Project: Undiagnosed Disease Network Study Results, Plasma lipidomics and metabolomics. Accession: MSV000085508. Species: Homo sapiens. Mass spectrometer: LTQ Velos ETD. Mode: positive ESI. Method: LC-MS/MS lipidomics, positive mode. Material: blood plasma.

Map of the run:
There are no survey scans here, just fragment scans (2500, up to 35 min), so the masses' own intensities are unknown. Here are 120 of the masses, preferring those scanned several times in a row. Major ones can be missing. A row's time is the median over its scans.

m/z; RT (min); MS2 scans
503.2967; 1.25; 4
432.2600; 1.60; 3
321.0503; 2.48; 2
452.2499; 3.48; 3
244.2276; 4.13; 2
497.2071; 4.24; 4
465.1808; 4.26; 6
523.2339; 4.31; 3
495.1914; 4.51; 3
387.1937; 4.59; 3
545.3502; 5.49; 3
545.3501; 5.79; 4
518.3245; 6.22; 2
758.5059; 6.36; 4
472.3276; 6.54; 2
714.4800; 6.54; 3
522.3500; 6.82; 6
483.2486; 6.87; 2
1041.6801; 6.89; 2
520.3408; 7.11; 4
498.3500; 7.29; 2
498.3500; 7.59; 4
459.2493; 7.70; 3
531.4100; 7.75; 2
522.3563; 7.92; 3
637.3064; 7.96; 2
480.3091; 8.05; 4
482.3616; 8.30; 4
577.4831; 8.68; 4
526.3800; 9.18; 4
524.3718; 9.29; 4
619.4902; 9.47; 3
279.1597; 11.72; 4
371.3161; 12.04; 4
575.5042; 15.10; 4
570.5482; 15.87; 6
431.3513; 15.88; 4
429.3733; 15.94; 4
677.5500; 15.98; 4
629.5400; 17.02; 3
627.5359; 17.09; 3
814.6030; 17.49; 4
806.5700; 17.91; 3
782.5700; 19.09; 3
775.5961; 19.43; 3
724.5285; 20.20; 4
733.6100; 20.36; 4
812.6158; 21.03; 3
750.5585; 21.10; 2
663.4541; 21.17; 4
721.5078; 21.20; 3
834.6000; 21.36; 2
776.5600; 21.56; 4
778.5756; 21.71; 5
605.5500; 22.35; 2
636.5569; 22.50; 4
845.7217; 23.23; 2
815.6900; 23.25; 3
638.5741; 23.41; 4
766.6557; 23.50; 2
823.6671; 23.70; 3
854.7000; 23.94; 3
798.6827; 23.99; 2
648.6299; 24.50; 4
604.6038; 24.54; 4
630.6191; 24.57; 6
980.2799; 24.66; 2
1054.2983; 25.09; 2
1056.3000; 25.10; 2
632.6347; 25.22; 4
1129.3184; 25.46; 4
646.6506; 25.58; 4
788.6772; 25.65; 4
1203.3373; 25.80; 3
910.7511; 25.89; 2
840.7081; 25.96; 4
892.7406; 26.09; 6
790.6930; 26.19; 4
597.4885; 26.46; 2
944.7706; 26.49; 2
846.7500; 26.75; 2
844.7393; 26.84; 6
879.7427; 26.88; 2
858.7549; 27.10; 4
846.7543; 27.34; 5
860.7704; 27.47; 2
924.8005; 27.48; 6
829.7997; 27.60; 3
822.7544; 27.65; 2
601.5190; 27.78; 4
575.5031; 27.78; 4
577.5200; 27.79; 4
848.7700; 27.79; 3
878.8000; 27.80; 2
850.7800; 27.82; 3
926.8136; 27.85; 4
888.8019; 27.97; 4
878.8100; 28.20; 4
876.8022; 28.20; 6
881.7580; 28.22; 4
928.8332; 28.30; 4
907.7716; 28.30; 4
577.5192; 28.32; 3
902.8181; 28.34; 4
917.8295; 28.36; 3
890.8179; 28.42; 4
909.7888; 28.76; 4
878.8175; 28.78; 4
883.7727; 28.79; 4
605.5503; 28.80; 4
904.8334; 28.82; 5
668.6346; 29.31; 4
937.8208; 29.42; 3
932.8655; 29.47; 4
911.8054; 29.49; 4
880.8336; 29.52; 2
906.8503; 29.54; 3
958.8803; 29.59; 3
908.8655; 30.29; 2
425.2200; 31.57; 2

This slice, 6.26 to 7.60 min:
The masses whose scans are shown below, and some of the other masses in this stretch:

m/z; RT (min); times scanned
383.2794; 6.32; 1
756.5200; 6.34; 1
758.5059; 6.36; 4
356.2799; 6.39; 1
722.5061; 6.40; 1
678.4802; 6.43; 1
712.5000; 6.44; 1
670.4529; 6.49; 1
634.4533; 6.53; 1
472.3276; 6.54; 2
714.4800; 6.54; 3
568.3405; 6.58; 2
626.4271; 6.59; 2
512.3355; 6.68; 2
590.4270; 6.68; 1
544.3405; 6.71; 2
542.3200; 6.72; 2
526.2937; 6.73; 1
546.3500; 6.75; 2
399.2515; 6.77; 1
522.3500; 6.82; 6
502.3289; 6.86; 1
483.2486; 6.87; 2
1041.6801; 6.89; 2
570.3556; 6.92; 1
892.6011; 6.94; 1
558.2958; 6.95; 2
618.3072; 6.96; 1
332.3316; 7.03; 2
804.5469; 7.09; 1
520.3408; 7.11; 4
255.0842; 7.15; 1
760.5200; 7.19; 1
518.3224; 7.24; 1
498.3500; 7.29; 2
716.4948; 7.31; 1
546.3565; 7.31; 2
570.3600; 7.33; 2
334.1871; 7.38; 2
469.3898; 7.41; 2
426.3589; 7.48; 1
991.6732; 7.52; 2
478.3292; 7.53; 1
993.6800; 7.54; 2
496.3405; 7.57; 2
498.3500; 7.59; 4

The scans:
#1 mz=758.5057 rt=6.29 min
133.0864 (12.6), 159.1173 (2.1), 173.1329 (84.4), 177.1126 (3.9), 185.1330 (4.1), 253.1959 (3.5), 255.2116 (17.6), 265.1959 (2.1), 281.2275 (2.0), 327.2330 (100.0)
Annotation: Candidate ion formulas, none certain: C40H72NO12+, score 0.74. Top candidate: [M+H]+ of C40H71NO12. Assuming C40H72NO12+: fragments: 327.2330 C22H31O2+, 255.2116 C19H27+, 185.1330 C14H17+, 173.1329 C13H17+, 133.0864 C6H13O3+. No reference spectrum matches.

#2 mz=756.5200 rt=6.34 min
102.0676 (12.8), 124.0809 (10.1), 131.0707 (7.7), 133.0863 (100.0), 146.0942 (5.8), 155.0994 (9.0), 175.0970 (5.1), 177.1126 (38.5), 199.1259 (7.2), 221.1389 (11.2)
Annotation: Low-mass fragments fit 133.0863 C6H13O3+, 131.0707 C6H11O3+. Possible markers: 133.0863 (polyethylene glycol unit). No confident formula. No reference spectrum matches.

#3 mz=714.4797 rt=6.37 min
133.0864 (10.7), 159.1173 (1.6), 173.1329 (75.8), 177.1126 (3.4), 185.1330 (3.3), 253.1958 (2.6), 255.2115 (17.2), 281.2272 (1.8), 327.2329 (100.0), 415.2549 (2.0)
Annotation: Candidate ion formulas, none certain: C38H68NO11+, score 0.75. Assuming C38H68NO11+: fragments: 327.2329 C22H31O2+, 255.2115 C19H27+, 173.1329 C13H17+. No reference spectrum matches.

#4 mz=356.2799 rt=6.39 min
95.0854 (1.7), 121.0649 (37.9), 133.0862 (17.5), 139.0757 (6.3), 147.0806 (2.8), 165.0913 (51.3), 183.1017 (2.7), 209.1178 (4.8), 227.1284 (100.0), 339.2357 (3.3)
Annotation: Composition C20H38NO4+; not identified further. Confidence 1.00. Class: Benzene and substituted derivatives.
Peak assignments:
  121.0649: C8H9O+
  139.0757: C8H11O2+
  165.0913: C10H13O2+
  227.1284: C12H19O4+

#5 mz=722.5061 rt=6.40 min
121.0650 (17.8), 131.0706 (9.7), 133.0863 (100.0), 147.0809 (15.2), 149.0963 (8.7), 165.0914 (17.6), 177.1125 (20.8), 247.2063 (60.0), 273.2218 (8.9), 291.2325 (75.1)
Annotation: Tentatively CCCCCCCCCc1ccc(OCCOCCOCCOCCOCCOCCOCCOCCOCCOCCOCCO)cc1 or a related isomer (C37H68O12, [M+NH4]+). Confidence 0.53.
Peak assignments:
  121.0650: C8H9O+
  131.0706: C6H11O3+
  133.0863: C6H13O3+
  147.0809: C10H11O+
  149.0963: C10H13O+
  165.0914: C10H13O2+
  177.1125: C8H17O4+
  247.2063: C17H27O+
  273.2218: C19H29O+
  291.2325: C19H31O2+
Possible structures for C37H68O12 [M+NH4]+ (probability):
  39% CCCCCCCCCc1ccc(OCCOCCOCCOCCOCCOCCOCCOCCOCCOCCOCCO)cc1
  5% CCCCCCC(C)(C)c1ccc(OCCOCCOCCOCCOCCOCCOCCOCCOCCOCCOCCO)cc1
  5% CCC(C)CCC(CC)c1ccc(OCCOCCOCCOCCOCCOCCOCCOCCOCCOCCOCCO)cc1
  4% CCCCCC(C)(CC)c1ccc(OCCOCCOCCOCCOCCOCCOCCOCCOCCOCCOCCO)cc1
  47% none of these

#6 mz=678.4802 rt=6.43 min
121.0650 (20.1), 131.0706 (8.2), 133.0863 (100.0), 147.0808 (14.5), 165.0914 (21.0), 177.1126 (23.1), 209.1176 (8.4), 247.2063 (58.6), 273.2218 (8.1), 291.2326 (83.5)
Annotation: Tentatively CCCCCCCCCc1ccc(OCCOCCOCCOCCOCCOCCOCCOCCOCCOCCO)cc1 or a related isomer (C35H64O11, [M+NH4]+). Confidence 0.53.
Peak assignments:
  121.0650: C8H9O+
  131.0706: C6H11O3+
  133.0863: C6H13O3+
  147.0808: C10H11O+
  165.0914: C10H13O2+
  177.1126: C8H17O4+
  209.1176: C12H17O3+
  247.2063: C17H27O+
  273.2218: C19H29O+
  291.2326: C19H31O2+
Possible structures for C35H64O11 [M+NH4]+ (probability):
  34% CCCCCCCCCc1ccc(OCCOCCOCCOCCOCCOCCOCCOCCOCCOCCO)cc1
  6% CC(C)CC(C)CC(C)c1ccc(OCCOCCOCCOCCOCCOCCOCCOCCOCCOCCO)cc1
  6% CCC(C)CCC(CC)c1ccc(OCCOCCOCCOCCOCCOCCOCCOCCOCCOCCO)cc1
  4% CCCCCCC(C)(C)c1ccc(OCCOCCOCCOCCOCCOCCOCCOCCOCCOCCO)cc1
  3% CC(C)CCCCCCc1ccc(OCCOCCOCCOCCOCCOCCOCCOCCOCCOCCO)cc1
  47% none of these

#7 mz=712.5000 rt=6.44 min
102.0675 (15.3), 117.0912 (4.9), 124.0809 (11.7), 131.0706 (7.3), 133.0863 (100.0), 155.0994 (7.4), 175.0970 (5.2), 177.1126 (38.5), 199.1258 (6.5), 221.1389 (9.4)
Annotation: Low-mass fragments fit 133.0863 C6H13O3+, 131.0706 C6H11O3+. Possible markers: 133.0863 (polyethylene glycol unit). No confident formula. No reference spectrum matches.

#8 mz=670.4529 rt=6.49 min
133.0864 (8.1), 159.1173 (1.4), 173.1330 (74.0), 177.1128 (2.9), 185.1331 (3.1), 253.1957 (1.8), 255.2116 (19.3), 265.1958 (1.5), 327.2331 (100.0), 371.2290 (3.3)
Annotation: Candidate ion formulas, none certain: C36H64NO10+, score 0.81. Assuming C36H64NO10+: peaks explained: 327.2331 C22H31O2+, 255.2116 C19H27+, 173.1330 C13H17+. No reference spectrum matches.

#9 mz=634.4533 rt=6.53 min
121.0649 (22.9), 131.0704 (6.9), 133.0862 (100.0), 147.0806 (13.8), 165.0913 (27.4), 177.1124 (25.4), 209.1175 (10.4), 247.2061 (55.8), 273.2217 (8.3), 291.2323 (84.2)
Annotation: Tentatively Nonoxynol-9, CCCCCCCCCc1ccc(OCCOCCOCCOCCOCCOCCOCCOCCOCCO)cc1 (C33H60O10, [M+NH4]+). Confidence 0.52. Class: Phenol ethers.
Peak assignments:
  121.0649: C8H9O+
  131.0704: C6H11O3+
  133.0862: C6H13O3+
  147.0806: C10H11O+
  165.0913: C10H13O2+
  177.1124: C8H17O4+
  209.1175: C12H17O3+
  247.2061: C17H27O+
  273.2217: C19H29O+
  291.2323: C19H31O2+
Possible structures for C33H60O10 [M+NH4]+ (probability):
  52% Nonoxynol-9, CCCCCCCCCc1ccc(OCCOCCOCCOCCOCCOCCOCCOCCOCCO)cc1
  7% CCC(C)CCC(CC)c1ccc(OCCOCCOCCOCCOCCOCCOCCOCCOCCO)cc1
  6% CCC(C)CC(C)(CC)c1ccc(OCCOCCOCCOCCOCCOCCOCCOCCOCCO)cc1
  5% CCCCCCC(C)(C)c1ccc(OCCOCCOCCOCCOCCOCCOCCOCCOCCO)cc1
  30% none of these

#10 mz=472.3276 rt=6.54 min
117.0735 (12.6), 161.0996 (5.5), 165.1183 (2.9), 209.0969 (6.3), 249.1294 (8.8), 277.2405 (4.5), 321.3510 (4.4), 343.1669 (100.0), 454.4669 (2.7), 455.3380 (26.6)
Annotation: Composition C25H46NO7+; not identified further. A better scan would help confirm this. Some main peaks are unassigned, so the spectrum may be mixed.

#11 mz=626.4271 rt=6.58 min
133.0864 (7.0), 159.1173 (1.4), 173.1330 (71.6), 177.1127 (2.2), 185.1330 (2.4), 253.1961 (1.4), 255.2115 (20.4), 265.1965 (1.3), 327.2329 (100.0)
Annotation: Candidate ion formulas, none certain: C34H60NO9+, score 0.81. Assuming C34H60NO9+: fragment formulas: 327.2329 C22H31O2+, 255.2115 C19H27+, 173.1330 C13H17+. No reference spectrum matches.

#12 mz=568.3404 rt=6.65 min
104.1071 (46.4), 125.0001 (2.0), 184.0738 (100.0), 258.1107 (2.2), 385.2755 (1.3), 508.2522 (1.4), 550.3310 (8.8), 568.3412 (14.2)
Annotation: [M+H]+ of LPC 22:6, C30H50NO7P (rule-based lipid annotation).
Peak assignments:
  104.1071: C5H14NO+
  184.0738: C5H15NO4P+
  550.3310: C30H49NO6P+ (loss of H2O)
  568.3412: C30H51NO7P+ (precursor)

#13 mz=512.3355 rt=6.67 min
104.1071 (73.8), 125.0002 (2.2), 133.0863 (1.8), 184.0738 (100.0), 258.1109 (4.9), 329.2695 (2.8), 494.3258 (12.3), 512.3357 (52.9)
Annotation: Tentatively the lipid LPC 16:0;O (C24H50NO8P, [M+H]+). Confidence 0.97.
Peak assignments:
  104.1071: C5H14NO+
  184.0738: C5H15NO4P+
  258.1109: C8H21NO6P+
  494.3258: C24H49NO7P+ (loss of H2O)
  512.3357: C24H51NO8P+ (precursor)

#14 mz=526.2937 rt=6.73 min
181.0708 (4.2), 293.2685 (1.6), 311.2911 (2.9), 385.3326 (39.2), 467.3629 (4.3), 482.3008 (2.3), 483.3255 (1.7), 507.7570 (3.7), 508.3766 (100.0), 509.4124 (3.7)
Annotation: Tentative composition C30H36N7O2+. A better scan would help confirm this. Some main peaks are unassigned, so the spectrum may be mixed.

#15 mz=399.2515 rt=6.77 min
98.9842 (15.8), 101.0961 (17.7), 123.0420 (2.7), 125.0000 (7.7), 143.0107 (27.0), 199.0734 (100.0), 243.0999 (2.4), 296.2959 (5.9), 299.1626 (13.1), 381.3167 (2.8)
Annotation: Tri(butoxyethyl)phosphate, CCCCOCCOP(=O)(OCCOCCCC)OCCOCCCC; C18H39O7P, [M+H]+. No standard was run. Confidence 0.91.
Peak assignments:
  98.9842: H4O4P+
  101.0961: C6H13O+ (*CCOCCCC)
  125.0000: C2H6O4P+
  143.0107: C2H8O5P+
  199.0734: C6H16O5P+
  299.1626: C12H28O6P+ (*OP(=O)(OCCOCCCC)OCCOCCCC)
Possible structures for C18H39O7P [M+H]+ (probability):
  91% Tri(butoxyethyl)phosphate, CCCCOCCOP(=O)(OCCOCCCC)OCCOCCCC
  9% none of these

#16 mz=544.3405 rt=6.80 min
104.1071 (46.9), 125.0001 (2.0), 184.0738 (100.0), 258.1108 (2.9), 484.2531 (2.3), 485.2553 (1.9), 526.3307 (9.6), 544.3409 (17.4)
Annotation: [M+H]+ of LPC 20:4, C28H50NO7P (rule-based lipid annotation). Double-bond position and branching are not determined.
Peak assignments:
  104.1071: C5H14NO+
  184.0738: C5H15NO4P+
  526.3307: C28H49NO6P+ (loss of H2O)
  544.3409: C28H51NO7P+ (precursor)

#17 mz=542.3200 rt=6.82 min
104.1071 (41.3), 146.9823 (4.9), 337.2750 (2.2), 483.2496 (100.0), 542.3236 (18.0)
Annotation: Ion C26H50NNaO7P+, likely [M+Na]+ of C26H50NO7P; structure open. Confidence 0.99.
Peak assignments:
  104.1071: C5H14NO+
  146.9823: C2H5NaO4P+
  483.2496: C23H41NaO7P+ (loss of C3H9N)
  542.3236: C26H50NNaO7P+ (precursor)

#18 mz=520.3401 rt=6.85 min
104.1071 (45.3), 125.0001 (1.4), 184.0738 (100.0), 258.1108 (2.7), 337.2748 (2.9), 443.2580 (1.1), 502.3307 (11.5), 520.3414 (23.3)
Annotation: LPC 18:2, C26H50NO7P, [M+H]+; lysophosphatidylcholine by its class-specific fragments. The chain is known only by its carbons and double bonds.
Peak assignments:
  104.1071: C5H14NO+
  184.0738: C5H15NO4P+
  502.3307: C26H49NO6P+ (loss of H2O)
  520.3414: C26H51NO7P+ (precursor)

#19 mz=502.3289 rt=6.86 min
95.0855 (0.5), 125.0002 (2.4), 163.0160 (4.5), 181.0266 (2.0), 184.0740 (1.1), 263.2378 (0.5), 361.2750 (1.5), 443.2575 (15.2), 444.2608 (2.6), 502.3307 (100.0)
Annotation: Tentative composition C26H49NO6P+. Confidence 0.88.
Peak assignments:
  125.0002: C2H6O4P+
  163.0160: C5H8O4P+
  181.0266: C5H10O5P+
  184.0740: C5H15NO4P+
  361.2750: C23H37O3+
  443.2575: C23H40O6P+ (loss of C3H9N)
  502.3307: C26H49NO6P+ (precursor)

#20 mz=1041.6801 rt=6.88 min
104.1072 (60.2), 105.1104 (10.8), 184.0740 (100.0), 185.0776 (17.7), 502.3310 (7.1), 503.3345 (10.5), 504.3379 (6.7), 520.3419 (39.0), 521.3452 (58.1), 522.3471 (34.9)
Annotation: Tentative composition C52H101N2O14P2+. What was isolated is the M+2 isotope of that ion. Confidence 0.78.

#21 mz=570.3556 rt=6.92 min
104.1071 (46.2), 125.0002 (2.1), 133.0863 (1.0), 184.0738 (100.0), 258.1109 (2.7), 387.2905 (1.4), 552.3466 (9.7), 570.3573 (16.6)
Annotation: Level 3: LPC 22:5 | C30H52NO7P | [M+H]+.
Peak assignments:
  104.1071: C5H14NO+
  184.0738: C5H15NO4P+
  552.3466: C30H51NO6P+ (loss of H2O)
  570.3573: C30H53NO7P+ (precursor)

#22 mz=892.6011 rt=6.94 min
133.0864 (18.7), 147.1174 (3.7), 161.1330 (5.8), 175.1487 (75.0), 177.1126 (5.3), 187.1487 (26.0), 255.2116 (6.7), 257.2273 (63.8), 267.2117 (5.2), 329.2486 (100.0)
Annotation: Low-mass fragments fit 161.1330 C12H17+, 133.0864 C6H13O3+. Possible markers: 133.0864 (polyethylene glycol unit). No confident formula. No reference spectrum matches.

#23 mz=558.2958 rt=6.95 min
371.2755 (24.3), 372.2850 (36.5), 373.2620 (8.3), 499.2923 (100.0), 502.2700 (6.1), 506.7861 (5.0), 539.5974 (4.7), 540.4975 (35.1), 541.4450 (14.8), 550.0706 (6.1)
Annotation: Composition C26H50KNO7P+; not identified further. This ion alone may not settle the call.

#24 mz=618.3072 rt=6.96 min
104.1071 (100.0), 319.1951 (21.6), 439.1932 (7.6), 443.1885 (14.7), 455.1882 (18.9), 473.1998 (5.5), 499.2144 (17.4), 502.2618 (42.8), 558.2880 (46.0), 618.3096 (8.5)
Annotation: Neutral losses: C2H4O2 to 558.2880. Low-mass fragments fit 104.1071 C5H14NO+. Possible markers: 104.1071 (choline). No confident formula. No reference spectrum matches.

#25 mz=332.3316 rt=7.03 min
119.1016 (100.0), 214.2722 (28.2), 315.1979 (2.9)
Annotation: Tentative composition C23H42N+.

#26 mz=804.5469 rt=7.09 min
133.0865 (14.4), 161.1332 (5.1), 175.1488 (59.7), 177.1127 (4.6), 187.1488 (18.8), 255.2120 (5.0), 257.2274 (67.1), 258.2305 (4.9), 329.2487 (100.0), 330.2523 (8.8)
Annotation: Low-mass fragments fit 161.1332 C12H17+, 133.0865 C6H13O3+. No confident formula. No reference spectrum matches.

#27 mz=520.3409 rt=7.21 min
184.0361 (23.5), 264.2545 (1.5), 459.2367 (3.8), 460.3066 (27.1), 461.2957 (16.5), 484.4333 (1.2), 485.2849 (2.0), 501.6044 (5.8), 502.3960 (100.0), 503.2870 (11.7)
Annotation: Composition C26H51NO7P+; not identified further. A better scan would help confirm this. Some main peaks are unassigned, so the spectrum may be mixed.

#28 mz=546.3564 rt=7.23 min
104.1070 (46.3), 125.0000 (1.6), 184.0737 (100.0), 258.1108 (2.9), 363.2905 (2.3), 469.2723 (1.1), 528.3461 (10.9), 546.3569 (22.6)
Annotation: LPC 20:3, C28H52NO7P, [M+H]+; lysophosphatidylcholine by its class-specific fragments. The chain is known only by its carbons and double bonds.
Peak assignments:
  104.1070: C5H14NO+
  184.0737: C5H15NO4P+
  528.3461: C28H51NO6P+ (loss of H2O)
  546.3569: C28H53NO7P+ (precursor)

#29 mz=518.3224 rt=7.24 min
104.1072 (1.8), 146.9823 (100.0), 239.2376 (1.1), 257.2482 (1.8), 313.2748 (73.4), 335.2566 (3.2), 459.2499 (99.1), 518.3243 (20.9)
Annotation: Tentatively the lipid LPC 16:0 (C24H50NO7P, [M+Na]+). Confidence 0.64.
Peak assignments:
  146.9823: C2H5NaO4P+
  313.2748: C19H37O3+
  459.2499: C21H41NaO7P+ (loss of C3H9N)
  518.3243: C24H50NNaO7P+ (precursor)

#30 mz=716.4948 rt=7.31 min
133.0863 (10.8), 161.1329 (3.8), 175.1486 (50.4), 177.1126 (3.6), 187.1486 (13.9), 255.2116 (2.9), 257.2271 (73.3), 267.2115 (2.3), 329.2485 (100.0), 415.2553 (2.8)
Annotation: Ion C38H70NO11+, likely [M+NH4]+ of C38H66O11; structure open. Confidence 0.74.
Peak assignments:
  175.1486: C13H19+
  187.1486: C14H19+
  257.2271: C19H29+
  329.2485: C22H33O2+
Possible structures for C38H66O11 [M+NH4]+ (probability):
  17% CC(C)C1=CC2=CCC3C(C)(C(=O)OCCOCCOCCOCCOCCOCCOCCOCCOCCO)CCCC3(C)C2CC1 (in silico)
  83% none of these

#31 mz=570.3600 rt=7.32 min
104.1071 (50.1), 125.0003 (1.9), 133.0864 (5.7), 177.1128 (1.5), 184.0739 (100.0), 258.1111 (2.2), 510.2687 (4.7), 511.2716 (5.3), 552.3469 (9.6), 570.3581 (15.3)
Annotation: Candidate ion formulas, none certain: C37H48NO4+, score 0.52; C27H57NO7PS+, score 0.08. Assuming C37H48NO4+: fragments: 552.3469 C37H46NO3+, 104.1071 C5H14NO+. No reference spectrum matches.

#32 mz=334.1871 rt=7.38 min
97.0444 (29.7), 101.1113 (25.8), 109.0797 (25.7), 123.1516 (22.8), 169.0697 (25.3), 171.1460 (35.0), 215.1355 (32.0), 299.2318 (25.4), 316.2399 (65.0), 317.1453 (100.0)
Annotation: Tentative composition C15H28NO7+. A better scan would help confirm this.

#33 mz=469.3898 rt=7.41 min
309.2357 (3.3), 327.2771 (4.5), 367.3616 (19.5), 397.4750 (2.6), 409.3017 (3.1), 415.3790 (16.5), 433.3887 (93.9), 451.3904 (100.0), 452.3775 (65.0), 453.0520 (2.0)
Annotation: Tentative composition C28H53O5+. A better scan would help confirm this. Some main peaks are unassigned, so the spectrum may be mixed.

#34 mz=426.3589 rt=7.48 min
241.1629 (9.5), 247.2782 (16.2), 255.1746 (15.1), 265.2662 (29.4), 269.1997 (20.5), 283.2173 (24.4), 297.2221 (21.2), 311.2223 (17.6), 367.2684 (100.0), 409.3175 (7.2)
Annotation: Tentative composition C25H48NO4+. A better scan would help confirm this.

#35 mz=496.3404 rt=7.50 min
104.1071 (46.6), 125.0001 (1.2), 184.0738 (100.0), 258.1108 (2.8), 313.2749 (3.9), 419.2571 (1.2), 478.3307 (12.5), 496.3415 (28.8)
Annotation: LPC 16:0, C24H50NO7P, [M+H]+; lysophosphatidylcholine by its class-specific fragments.
Peak assignments:
  104.1071: C5H14NO+
  184.0738: C5H15NO4P+
  478.3307: C24H49NO6P+ (loss of H2O)
  496.3415: C24H51NO7P+ (precursor)

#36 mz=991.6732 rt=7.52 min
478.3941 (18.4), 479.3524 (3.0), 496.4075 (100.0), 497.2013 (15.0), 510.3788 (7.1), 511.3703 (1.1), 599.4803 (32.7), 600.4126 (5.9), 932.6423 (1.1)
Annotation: Appears at about the same time as scan 35, and together they fit one molecule, C24H50NO7P, as [M+H]+ there and [2M+H]+ here. So this ion is probably C48H101N2O14P2+.
Peak assignments:
  510.3788: C29H52NO6+
  599.4803: C35H68O5P+

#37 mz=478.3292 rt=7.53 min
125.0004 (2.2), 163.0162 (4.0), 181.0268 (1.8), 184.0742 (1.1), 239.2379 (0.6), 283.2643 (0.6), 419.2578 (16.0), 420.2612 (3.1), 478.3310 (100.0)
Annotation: Composition C24H49NO6P+; not identified further. Confidence 0.99.
Peak assignments:
  125.0004: C2H6O4P+
  163.0162: C5H8O4P+
  181.0268: C5H10O5P+
  184.0742: C5H15NO4P+
  419.2578: C21H40O6P+ (loss of C3H9N)
  478.3310: C24H49NO6P+ (precursor)

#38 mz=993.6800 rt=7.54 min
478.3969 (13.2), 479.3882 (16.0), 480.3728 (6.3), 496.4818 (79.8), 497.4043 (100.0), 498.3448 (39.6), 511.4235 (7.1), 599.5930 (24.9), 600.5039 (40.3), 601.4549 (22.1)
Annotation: Composition C48H101N2O14P2+; not identified further. What was isolated is the M+2 isotope of that ion. Confidence 0.92.

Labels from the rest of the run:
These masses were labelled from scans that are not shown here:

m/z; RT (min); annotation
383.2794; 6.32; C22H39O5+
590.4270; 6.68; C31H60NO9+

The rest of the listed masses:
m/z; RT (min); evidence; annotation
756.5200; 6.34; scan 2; unassigned
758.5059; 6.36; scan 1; unassigned
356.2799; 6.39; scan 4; C20H38NO4+, in a PEG-type series, so probably a contaminant
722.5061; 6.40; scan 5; tentatively CCCCCCCCCc1ccc(OCCOCCOCCOCCOCCOCCOCCOCCOCCOCCOCCO)cc1 or an isomer, C37H68O12 [M+NH4]+, usually a lab contaminant
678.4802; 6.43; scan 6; tentatively CCCCCCCCCc1ccc(OCCOCCOCCOCCOCCOCCOCCOCCOCCOCCO)cc1 or an isomer, C35H64O11 [M+NH4]+, usually a lab contaminant
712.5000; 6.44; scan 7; unassigned
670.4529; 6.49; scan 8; unassigned
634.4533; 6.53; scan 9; tentatively Nonoxynol-9, C33H60O10 [M+NH4]+, usually a lab contaminant
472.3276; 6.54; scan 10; probably C25H46NO7+ (the spectrum may be mixed)
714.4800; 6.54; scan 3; unassigned
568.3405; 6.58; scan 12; LPC 22:6, C30H50NO7P [M+H]+
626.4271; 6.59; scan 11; unassigned
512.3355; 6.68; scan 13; tentatively LPC 16:0;O, C24H50NO8P [M+H]+
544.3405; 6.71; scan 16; LPC 20:4, C28H50NO7P [M+H]+
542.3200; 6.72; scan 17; probably C26H50NO7P [M+Na]+
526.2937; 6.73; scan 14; tentatively C30H36N7O2+ (the spectrum may be mixed)
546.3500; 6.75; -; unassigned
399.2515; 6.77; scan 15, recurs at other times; Tri(butoxyethyl)phosphate, C18H39O7P [M+H]+, usually a lab contaminant (perhaps background, or a peak's tail)
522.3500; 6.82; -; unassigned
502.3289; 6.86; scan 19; tentatively C26H49NO6P+
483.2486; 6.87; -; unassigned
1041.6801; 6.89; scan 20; perhaps an isotope peak of C52H101N2O14P2+
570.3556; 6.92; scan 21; LPC 22:5, C30H52NO7P [M+H]+
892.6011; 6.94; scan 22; unassigned
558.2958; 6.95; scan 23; probably C26H50KNO7P+
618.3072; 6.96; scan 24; unassigned
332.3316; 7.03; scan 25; tentatively C23H42N+
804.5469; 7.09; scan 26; unassigned
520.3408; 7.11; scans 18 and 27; LPC 18:2, C26H50NO7P [M+H]+
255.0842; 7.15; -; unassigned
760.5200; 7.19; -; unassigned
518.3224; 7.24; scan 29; tentatively LPC 16:0, C24H50NO7P [M+Na]+
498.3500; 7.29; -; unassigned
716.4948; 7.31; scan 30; probably C38H66O11 [M+NH4]+
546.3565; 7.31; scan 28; LPC 20:3, C28H52NO7P [M+H]+
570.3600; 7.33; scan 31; unassigned
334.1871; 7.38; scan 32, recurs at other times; tentatively C15H28NO7+ (perhaps background, or a peak's tail)
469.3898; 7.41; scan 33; tentatively C28H53O5+ (the spectrum may be mixed)
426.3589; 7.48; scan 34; tentatively C25H48NO4+
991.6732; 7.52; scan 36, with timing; probably [2M+H]+ of the molecule that gives 496.3405 (LPC 16:0)
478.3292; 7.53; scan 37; C24H49NO6P+
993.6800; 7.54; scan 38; perhaps an isotope peak of C48H101N2O14P2+
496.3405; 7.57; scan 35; LPC 16:0, C24H50NO7P [M+H]+
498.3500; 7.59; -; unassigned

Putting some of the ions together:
- At 7.57 min, 2 masses probably come from one molecule, LPC 16:0 (C24H50NO7P): 496.3405 [M+H]+ and 991.6732 [2M+H]+.